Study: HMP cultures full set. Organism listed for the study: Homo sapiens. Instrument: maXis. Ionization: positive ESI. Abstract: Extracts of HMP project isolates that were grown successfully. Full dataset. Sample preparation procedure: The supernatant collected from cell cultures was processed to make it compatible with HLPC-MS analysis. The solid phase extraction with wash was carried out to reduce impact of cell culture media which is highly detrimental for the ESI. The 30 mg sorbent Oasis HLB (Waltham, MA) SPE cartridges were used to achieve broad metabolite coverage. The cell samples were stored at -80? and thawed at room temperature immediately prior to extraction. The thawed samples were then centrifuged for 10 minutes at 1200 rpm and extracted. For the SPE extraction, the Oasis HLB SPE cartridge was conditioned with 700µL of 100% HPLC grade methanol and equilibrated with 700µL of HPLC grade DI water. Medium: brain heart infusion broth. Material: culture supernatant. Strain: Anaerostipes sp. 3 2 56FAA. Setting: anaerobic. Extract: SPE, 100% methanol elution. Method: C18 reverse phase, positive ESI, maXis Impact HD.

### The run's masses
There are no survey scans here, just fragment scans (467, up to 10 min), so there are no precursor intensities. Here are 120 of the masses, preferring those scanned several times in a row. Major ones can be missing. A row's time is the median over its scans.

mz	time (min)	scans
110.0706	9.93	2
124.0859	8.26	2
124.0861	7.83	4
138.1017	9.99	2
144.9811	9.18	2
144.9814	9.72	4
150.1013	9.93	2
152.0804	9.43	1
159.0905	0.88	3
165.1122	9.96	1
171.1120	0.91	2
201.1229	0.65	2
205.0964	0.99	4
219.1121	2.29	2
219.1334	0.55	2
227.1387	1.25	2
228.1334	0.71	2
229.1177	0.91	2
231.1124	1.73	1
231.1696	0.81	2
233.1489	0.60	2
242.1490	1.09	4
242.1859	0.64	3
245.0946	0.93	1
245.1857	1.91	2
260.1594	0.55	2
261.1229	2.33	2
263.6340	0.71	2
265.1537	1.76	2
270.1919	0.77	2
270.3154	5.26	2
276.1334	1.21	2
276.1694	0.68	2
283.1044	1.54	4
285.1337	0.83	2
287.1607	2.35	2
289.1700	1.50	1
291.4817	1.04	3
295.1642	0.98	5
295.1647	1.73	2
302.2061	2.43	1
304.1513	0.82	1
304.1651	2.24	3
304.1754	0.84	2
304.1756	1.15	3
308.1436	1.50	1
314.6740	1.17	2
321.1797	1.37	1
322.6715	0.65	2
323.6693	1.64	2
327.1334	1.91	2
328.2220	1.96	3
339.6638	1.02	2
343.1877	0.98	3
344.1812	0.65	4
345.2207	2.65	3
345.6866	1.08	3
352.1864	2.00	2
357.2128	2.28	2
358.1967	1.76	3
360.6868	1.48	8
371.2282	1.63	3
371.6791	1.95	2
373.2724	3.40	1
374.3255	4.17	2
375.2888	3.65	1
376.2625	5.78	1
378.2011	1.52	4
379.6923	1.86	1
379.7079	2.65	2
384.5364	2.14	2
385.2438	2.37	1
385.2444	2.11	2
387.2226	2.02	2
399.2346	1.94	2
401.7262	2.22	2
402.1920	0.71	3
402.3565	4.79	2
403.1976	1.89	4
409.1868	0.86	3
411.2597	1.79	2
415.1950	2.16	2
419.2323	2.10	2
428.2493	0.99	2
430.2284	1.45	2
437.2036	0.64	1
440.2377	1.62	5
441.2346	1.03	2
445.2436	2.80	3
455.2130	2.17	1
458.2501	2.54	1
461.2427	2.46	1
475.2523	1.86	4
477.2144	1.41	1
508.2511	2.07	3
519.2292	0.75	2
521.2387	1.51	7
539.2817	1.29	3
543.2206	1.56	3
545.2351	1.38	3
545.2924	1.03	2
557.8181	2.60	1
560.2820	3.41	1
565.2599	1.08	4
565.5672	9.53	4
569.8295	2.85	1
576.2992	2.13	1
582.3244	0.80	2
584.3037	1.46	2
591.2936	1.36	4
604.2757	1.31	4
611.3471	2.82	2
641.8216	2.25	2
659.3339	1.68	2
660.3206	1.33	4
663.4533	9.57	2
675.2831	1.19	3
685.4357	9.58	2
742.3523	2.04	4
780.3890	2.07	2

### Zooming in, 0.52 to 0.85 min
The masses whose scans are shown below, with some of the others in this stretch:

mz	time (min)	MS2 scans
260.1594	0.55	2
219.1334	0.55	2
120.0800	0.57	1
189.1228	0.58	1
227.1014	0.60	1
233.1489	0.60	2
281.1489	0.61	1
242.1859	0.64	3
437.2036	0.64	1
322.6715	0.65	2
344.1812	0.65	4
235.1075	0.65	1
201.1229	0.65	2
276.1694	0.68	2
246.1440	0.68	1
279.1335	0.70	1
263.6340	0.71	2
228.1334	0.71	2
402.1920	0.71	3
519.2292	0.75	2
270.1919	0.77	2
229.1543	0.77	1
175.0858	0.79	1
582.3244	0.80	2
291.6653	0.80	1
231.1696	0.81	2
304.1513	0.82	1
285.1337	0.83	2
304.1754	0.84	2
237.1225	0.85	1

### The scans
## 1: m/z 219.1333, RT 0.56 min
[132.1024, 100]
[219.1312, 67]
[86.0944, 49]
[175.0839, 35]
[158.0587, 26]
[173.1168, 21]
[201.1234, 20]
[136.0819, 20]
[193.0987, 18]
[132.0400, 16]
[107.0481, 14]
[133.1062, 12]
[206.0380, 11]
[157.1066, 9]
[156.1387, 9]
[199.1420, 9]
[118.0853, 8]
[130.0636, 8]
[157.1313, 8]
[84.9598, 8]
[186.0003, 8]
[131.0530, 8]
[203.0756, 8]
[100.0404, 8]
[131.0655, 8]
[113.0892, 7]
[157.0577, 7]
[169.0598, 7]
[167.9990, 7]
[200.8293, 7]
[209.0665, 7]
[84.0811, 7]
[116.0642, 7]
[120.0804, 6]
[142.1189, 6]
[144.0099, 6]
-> C9H19N2O4+; most likely C9H18N2O4 as [M+H]+. No structure assigned. Confidence 0.85. Class: Carboxylic acids and derivatives.
Chance of each structure for C9H18N2O4 [M+H]+:
- Serylleucine, CC(C)CC(NC(=O)C(N)CO)C(=O)O 0.19
- something else 0.81
Annotated peaks:
- m/z 219.1312 C9H19N2O4+ (precursor)
- m/z 201.1234 C9H17N2O3+ (H2O lost)
- m/z 132.1024 C6H14NO2+ (C3H5NO2 lost)
- m/z 130.0636 C9H8N+
- m/z 118.0853 C5H12NO2+
- m/z 107.0481 C7H7O+
- m/z 84.0811 C5H10N+

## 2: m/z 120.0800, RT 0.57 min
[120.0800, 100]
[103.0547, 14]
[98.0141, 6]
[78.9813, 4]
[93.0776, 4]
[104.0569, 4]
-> Tentative composition C8H10N+. May be an in-source fragment.

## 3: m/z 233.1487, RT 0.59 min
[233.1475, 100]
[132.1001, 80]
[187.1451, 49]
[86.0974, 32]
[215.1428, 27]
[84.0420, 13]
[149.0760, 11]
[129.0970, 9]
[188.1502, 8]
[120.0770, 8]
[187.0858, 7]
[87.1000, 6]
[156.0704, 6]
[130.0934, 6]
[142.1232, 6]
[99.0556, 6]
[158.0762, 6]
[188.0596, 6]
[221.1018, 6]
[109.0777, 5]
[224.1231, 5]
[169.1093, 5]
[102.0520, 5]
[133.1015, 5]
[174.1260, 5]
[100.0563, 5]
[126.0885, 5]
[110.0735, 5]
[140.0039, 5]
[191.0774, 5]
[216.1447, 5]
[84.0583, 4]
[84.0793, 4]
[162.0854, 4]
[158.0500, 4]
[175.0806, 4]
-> Ion formula C10H21N2O4+; adduct and structure open. This scan alone may not settle the call.

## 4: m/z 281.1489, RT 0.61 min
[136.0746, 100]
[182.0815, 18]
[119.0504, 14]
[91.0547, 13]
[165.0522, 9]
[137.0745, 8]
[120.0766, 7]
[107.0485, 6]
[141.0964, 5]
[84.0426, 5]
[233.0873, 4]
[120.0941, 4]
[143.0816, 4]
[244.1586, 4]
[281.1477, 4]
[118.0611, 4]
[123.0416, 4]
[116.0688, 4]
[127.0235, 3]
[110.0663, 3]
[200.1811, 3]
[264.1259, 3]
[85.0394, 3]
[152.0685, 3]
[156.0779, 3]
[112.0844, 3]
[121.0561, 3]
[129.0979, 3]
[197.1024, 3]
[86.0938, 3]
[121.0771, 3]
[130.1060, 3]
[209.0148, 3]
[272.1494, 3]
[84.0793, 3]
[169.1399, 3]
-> C14H21N2O4+; most likely C14H20N2O4 as [M+H]+. No structure assigned. Confidence 0.93. Class: Carboxylic acids and derivatives.
Chance of each structure for C14H20N2O4 [M+H]+:
- Val-Tyr, CC(C)C(N)C(=O)NC(Cc1ccc(O)cc1)C(=O)O 0.13
- 2-(5-aminopentanoylamino)-3-(4-hydroxyphenyl)propanoic acid, NCCCCC(=O)NC(Cc1ccc(O)cc1)C(=O)O 0.09
- Tyrosyl-Valine, CC(C)C(NC(=O)C(N)Cc1ccc(O)cc1)C(=O)O 0.06
- something else 0.72
Annotated peaks:
- m/z 281.1477 C14H21N2O4+ (precursor)
- m/z 182.0815 C9H12NO3+ (C5H9NO lost)
- m/z 143.0816 C6H11N2O2+
- m/z 136.0746 C8H10NO+
- m/z 107.0485 C7H7O+
- m/z 91.0547 C7H7+

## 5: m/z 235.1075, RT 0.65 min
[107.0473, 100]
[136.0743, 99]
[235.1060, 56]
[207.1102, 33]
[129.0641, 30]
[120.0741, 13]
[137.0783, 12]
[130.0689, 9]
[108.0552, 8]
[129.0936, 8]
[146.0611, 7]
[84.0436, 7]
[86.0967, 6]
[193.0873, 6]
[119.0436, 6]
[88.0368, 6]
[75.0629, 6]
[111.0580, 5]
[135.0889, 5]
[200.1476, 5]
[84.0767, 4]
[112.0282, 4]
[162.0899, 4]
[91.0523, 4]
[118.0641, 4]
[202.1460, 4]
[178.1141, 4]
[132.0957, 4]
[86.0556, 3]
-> Tentatively cyclo(L-Tyr-Ala), CC1NC(=O)C(Cc2ccc(O)cc2)NC1=O or a related isomer (C12H14N2O3, [M+H]+). Confidence 0.65. Class: Carboxylic acids and derivatives.
Annotated peaks:
- m/z 235.1060 C12H15N2O3+ (precursor)
- m/z 207.1102 C11H15N2O2+ (CO lost)
- m/z 162.0899 C10H12NO+ (C2H3NO2 lost)
- m/z 136.0743 C8H10NO+ (C4H5NO2 lost)
- m/z 129.0641 C5H9N2O2+
- m/z 119.0436 C3H7N2O3+
- m/z 118.0641 C8H8N+
- m/z 107.0473 C7H7O+
- m/z 84.0436 C4H6NO+

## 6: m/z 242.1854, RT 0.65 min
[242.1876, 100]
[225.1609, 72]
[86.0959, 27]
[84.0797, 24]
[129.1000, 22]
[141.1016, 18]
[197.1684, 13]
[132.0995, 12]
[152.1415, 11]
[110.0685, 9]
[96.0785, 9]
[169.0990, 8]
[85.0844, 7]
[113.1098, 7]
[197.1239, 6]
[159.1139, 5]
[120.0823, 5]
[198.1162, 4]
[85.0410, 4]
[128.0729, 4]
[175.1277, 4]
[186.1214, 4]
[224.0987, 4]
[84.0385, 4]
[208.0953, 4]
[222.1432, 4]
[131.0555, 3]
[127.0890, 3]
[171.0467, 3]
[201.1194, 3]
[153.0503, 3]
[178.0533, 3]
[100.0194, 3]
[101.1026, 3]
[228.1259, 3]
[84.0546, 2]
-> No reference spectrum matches. No formula scored well. Fragments with one fitting formula: 86.0959 C5H12N+, 84.0797 C5H10N+. Possible markers: 86.0959 (leucine or isoleucine immonium), 84.0797 (lysine or pipecolate immonium).

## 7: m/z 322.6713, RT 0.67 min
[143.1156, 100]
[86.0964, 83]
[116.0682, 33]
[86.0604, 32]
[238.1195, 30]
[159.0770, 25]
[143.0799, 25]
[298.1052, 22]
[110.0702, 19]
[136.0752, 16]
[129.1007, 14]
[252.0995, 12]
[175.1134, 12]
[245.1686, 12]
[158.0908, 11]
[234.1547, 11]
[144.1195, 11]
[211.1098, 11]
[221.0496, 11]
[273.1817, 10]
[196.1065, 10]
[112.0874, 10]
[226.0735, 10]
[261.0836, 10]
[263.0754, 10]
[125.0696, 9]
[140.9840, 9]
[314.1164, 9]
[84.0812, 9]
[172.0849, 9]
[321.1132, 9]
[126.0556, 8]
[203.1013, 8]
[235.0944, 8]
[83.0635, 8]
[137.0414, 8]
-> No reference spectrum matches. No formula scored well. Fragments with one fitting formula: 86.0964 C5H12N+, 86.0604 C4H8NO+, 84.0812 C5H10N+. Possible markers: 86.0964 (leucine or isoleucine immonium).

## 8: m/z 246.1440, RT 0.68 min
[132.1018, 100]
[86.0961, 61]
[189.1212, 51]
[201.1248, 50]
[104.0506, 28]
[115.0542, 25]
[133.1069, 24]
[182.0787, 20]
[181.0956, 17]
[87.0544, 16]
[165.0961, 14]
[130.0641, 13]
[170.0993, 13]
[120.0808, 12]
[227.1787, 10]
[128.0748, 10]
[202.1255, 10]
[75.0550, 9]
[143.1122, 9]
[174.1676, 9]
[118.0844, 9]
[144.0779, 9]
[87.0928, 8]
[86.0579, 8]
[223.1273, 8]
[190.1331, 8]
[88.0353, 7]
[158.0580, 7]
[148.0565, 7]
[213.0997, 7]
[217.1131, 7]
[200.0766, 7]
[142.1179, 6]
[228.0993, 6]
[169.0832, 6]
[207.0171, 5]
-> C10H20N3O4+; most likely C10H19N3O4 as [M+H]+. No structure assigned. Confidence 0.82.
Chance of each structure for C10H19N3O4 [M+H]+:
- Gly-Gly-Leu, CC(C)CC(NC(=O)CNC(=O)CN)C(=O)O 0.08
- Gly-Gly-Ile, CCC(C)C(NC(=O)CNC(=O)CN)C(=O)O 0.04
- 2-[[2-[(2-aminoacetyl)amino]acetyl]amino]hexanoic acid, CCCCC(NC(=O)CNC(=O)CN)C(=O)O 0.04
- something else 0.84
Annotated peaks:
- m/z 189.1212 C8H17N2O3+ (C2H3NO lost)
- m/z 182.0787 C9H12NO3+
- m/z 181.0956 C9H13N2O2+
- m/z 132.1018 C6H14NO2+
- m/z 130.0641 C9H8N+
- m/z 118.0844 C5H12NO2+
- m/z 115.0542 C9H7+
- m/z 87.0544 C3H7N2O+
- m/z 86.0961 C5H12N+
- m/z 75.0550 C2H7N2O+

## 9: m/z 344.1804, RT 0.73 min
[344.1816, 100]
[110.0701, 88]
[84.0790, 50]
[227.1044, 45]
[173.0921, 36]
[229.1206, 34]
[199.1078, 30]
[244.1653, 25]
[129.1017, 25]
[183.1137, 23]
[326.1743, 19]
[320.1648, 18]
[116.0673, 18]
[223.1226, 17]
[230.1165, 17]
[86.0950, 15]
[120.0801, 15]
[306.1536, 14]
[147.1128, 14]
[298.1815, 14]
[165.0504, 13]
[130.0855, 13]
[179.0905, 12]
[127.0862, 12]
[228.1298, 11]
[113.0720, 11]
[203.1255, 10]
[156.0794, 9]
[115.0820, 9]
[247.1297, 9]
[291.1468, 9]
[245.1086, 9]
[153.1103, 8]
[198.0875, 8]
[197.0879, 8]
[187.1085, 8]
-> Tentatively Pro-Glu-Val, CC(C)C(NC(=O)C(CCC(=O)O)NC(=O)C1CCCN1)C(=O)O or a related isomer (C15H25N3O6, [M+H]+). Confidence 0.58. Class: Carboxylic acids and derivatives. This scan alone may not settle the call.
Annotated peaks:
- m/z 344.1816 C15H26N3O6+ (precursor)
- m/z 244.1653 C11H22N3O3+
- m/z 230.1165 C14H16NO2+
- m/z 229.1206 C13H15N3O+•
- m/z 227.1044 C13H13N3O+•
- m/z 199.1078 C9H15N2O3+
- m/z 179.0905 C7H15O5+
- m/z 173.0921 C7H13N2O3+
- m/z 165.0504 C4H9N2O5+
- m/z 156.0794 C11H10N+
- m/z 147.1128 C6H15N2O2+
- m/z 130.0855 C6H12NO2+
- m/z 129.1017 C6H13N2O+
- m/z 127.0862 C6H11N2O+
- m/z 110.0701 C5H8N3+
- m/z 86.0950 C5H12N+

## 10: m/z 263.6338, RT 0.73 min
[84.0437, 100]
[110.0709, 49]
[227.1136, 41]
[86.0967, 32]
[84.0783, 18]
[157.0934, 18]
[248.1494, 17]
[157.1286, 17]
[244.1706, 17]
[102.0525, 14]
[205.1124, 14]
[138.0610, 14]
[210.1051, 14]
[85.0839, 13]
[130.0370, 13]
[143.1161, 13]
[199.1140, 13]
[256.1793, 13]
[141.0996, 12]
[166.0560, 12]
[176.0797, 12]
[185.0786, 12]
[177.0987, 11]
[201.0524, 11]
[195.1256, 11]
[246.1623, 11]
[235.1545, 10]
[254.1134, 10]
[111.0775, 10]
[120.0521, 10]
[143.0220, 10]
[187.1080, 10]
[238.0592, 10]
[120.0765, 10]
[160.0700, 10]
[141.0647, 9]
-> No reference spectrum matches. No formula scored well.

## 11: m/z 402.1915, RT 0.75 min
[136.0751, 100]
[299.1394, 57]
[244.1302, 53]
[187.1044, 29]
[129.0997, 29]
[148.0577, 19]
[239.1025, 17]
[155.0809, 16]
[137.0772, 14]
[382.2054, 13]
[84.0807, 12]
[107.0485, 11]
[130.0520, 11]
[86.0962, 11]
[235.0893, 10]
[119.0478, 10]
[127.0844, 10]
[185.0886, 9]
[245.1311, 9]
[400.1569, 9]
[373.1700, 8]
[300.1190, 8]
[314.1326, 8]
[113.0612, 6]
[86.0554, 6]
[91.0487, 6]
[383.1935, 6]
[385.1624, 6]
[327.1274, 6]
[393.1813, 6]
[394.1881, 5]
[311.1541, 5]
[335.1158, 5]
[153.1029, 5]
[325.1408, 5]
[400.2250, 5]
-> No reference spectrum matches. No formula scored well. Fragments with one fitting formula: 86.0962 C5H12N+, 84.0807 C5H10N+.

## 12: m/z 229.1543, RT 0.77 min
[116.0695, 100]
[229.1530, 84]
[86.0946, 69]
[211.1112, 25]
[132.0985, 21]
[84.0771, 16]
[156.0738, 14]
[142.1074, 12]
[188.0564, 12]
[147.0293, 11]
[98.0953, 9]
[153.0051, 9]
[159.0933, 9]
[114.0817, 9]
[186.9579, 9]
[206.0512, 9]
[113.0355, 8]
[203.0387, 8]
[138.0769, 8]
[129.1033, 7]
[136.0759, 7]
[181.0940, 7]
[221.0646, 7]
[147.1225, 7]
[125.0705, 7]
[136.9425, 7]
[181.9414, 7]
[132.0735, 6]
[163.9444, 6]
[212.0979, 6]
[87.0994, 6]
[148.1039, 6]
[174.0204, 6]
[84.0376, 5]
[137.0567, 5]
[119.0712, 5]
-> C11H21N2O3+; most likely C11H20N2O3 as [M+H]+. No structure assigned.

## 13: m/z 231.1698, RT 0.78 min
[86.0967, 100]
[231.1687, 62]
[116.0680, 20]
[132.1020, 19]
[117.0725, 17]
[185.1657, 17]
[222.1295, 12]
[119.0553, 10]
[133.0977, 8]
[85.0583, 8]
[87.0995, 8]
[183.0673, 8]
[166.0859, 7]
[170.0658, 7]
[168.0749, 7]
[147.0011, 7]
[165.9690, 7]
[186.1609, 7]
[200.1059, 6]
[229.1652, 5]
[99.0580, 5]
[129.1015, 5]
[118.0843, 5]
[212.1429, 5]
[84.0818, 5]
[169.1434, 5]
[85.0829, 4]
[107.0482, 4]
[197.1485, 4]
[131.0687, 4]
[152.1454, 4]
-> C11H23N2O3+; most likely C11H22N2O3 as [M+H]+. No structure assigned. Confidence 0.92. Class: Carboxylic acids and derivatives. This scan alone may not settle the call.
Annotated peaks:
- m/z 132.1020 C6H14NO2+ (C5H9NO lost)
- m/z 129.1015 C6H13N2O+
- m/z 107.0482 C7H7O+
- m/z 86.0967 C5H12N+

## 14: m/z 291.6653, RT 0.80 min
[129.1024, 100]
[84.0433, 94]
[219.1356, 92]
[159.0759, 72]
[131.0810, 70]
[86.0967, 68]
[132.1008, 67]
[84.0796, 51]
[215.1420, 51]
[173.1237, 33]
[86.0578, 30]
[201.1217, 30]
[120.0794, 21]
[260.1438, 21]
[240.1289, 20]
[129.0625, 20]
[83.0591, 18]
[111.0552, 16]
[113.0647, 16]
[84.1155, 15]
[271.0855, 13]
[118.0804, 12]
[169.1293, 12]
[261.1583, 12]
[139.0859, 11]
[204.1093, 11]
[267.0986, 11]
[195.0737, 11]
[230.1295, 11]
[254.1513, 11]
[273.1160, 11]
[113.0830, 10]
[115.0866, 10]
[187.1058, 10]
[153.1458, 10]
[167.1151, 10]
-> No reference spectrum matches. No formula scored well. Fragments with one fitting formula: 86.0967 C5H12N+, 84.0796 C5H10N+. Possible markers: 86.0967 (leucine or isoleucine immonium), 84.0796 (lysine or pipecolate immonium).

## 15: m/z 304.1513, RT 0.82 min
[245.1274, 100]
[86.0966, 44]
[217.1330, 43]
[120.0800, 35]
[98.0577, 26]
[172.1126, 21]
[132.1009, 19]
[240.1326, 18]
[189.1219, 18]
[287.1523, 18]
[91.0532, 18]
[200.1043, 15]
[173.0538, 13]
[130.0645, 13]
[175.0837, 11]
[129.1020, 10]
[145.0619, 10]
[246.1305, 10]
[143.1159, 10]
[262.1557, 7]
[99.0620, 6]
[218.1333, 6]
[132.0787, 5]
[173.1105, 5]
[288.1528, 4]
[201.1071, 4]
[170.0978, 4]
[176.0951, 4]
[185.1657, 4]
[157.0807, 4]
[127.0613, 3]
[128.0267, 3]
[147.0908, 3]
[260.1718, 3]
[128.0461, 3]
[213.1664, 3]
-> C12H22N3O6+; most likely C12H21N3O6 as [M+H]+. No structure assigned. Confidence 0.92.
Annotated peaks:
- m/z 240.1326 C11H18N3O3+ (CH2O2 + H2O lost)
- m/z 189.1219 C8H17N2O3+
- m/z 173.0538 C6H9N2O4+
- m/z 145.0619 C8H7N3+•
- m/z 143.1159 C7H15N2O+
- m/z 132.1009 C6H14NO2+
- m/z 130.0645 C9H8N+
- m/z 129.1020 C6H13N2O+
- m/z 91.0532 C7H7+
- m/z 86.0966 C5H12N+

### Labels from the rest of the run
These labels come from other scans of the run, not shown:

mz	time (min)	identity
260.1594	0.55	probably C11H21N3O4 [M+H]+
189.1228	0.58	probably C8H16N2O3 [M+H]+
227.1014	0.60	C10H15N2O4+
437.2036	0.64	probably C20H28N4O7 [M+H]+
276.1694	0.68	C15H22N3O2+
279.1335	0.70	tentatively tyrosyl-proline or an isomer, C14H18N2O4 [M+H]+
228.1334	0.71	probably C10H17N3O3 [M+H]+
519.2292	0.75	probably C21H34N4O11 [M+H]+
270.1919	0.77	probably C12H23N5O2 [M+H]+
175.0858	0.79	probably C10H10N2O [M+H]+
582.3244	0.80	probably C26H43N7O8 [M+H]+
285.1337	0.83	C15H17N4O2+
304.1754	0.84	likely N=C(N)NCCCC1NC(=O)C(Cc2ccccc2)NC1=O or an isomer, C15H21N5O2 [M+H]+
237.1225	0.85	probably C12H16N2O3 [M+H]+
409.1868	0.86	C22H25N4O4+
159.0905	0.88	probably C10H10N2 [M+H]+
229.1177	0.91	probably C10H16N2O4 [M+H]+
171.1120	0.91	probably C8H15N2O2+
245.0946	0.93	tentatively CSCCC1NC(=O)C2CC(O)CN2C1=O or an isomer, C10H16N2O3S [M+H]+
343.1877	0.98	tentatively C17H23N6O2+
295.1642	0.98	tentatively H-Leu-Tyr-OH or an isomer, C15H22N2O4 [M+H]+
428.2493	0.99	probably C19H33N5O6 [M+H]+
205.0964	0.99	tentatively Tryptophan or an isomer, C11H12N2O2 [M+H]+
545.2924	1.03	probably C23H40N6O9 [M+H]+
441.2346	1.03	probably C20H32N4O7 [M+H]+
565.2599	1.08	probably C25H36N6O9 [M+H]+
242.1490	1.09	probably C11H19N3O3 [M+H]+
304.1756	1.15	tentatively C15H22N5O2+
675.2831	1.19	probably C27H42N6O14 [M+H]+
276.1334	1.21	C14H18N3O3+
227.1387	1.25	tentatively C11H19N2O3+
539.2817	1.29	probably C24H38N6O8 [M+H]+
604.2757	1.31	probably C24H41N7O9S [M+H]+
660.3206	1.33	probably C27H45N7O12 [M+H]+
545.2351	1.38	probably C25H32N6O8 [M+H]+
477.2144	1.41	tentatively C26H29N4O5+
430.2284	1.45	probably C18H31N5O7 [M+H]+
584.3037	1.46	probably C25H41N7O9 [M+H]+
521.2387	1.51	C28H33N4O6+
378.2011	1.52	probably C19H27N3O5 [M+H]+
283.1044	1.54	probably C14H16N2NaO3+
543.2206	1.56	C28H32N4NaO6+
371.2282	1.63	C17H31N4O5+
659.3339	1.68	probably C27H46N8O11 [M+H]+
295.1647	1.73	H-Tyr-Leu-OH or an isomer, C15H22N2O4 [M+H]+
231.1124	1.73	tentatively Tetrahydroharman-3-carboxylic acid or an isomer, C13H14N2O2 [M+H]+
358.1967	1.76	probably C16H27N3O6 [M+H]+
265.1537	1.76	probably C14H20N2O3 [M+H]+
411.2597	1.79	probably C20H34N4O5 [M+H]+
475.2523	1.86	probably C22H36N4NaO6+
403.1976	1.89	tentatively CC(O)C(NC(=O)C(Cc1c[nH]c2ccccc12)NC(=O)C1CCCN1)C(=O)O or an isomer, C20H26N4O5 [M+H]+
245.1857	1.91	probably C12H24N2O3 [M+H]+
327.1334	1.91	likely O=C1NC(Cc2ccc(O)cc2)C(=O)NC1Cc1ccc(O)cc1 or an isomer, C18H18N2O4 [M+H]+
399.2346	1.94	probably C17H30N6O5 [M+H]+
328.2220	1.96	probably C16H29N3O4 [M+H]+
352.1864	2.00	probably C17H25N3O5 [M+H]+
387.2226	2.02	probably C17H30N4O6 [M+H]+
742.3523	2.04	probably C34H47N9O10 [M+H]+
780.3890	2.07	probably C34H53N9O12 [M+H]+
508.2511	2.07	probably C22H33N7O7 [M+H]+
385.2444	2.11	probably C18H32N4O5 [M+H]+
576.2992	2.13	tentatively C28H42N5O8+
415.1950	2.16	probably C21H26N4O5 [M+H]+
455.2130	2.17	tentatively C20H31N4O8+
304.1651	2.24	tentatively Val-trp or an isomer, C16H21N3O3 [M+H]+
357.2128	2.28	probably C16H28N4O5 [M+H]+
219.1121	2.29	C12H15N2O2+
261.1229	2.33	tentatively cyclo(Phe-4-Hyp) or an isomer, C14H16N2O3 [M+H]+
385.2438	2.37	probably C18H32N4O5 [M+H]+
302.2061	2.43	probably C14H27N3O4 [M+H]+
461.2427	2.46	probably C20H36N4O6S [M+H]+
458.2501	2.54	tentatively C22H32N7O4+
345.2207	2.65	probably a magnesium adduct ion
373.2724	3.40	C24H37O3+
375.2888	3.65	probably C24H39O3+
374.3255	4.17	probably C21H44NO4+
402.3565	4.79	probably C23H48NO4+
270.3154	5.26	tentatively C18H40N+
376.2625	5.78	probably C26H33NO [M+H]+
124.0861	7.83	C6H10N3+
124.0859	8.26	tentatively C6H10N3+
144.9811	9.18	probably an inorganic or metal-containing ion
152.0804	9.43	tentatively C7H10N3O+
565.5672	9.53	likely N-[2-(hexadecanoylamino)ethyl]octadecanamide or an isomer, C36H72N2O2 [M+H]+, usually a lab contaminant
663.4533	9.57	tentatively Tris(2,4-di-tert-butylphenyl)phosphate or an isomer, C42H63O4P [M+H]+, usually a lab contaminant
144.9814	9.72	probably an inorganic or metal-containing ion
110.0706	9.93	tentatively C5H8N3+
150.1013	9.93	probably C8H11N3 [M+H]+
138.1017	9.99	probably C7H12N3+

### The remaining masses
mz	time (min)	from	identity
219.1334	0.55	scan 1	probably C9H18N2O4 [M+H]+
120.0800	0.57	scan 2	tentatively C8H10N+
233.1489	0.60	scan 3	probably C10H21N2O4+
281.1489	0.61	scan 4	probably C14H20N2O4 [M+H]+
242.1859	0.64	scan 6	not assigned
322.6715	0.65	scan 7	not assigned
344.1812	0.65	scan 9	tentatively Pro-Glu-Val or an isomer, C15H25N3O6 [M+H]+
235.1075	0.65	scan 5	tentatively cyclo(L-Tyr-Ala) or an isomer, C12H14N2O3 [M+H]+
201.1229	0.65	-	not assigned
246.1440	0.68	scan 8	probably C10H19N3O4 [M+H]+
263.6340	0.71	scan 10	not assigned
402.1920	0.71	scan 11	not assigned
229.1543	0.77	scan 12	probably C11H20N2O3 [M+H]+
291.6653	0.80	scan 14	not assigned
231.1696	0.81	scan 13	probably C11H22N2O3 [M+H]+
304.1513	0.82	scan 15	probably C12H21N3O6 [M+H]+
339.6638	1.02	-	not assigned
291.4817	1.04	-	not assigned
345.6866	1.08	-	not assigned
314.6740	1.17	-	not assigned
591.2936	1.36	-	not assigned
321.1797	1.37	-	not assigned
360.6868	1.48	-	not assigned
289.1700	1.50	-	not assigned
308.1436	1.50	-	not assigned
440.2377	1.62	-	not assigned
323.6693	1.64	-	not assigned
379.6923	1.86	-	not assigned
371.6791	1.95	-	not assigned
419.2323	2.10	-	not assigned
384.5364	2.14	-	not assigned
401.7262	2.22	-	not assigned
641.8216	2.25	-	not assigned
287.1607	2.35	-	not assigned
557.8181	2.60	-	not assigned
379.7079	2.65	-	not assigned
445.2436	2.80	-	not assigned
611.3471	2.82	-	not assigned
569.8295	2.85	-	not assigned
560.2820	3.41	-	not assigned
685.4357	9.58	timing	probably [M+Na]+ of the molecule that gives 663.4533 (tentatively Tris(2,4-di-tert-butylphenyl)phosphate or an isomer), usually a lab contaminant
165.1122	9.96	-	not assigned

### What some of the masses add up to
- At 9.57 min, 2 masses probably come from one molecule, tentatively Tris(2,4-di-tert-butylphenyl)phosphate or an isomer (C42H63O4P), usually a lab contaminant: 663.4533 [M+H]+ and 685.4357 [M+Na]+.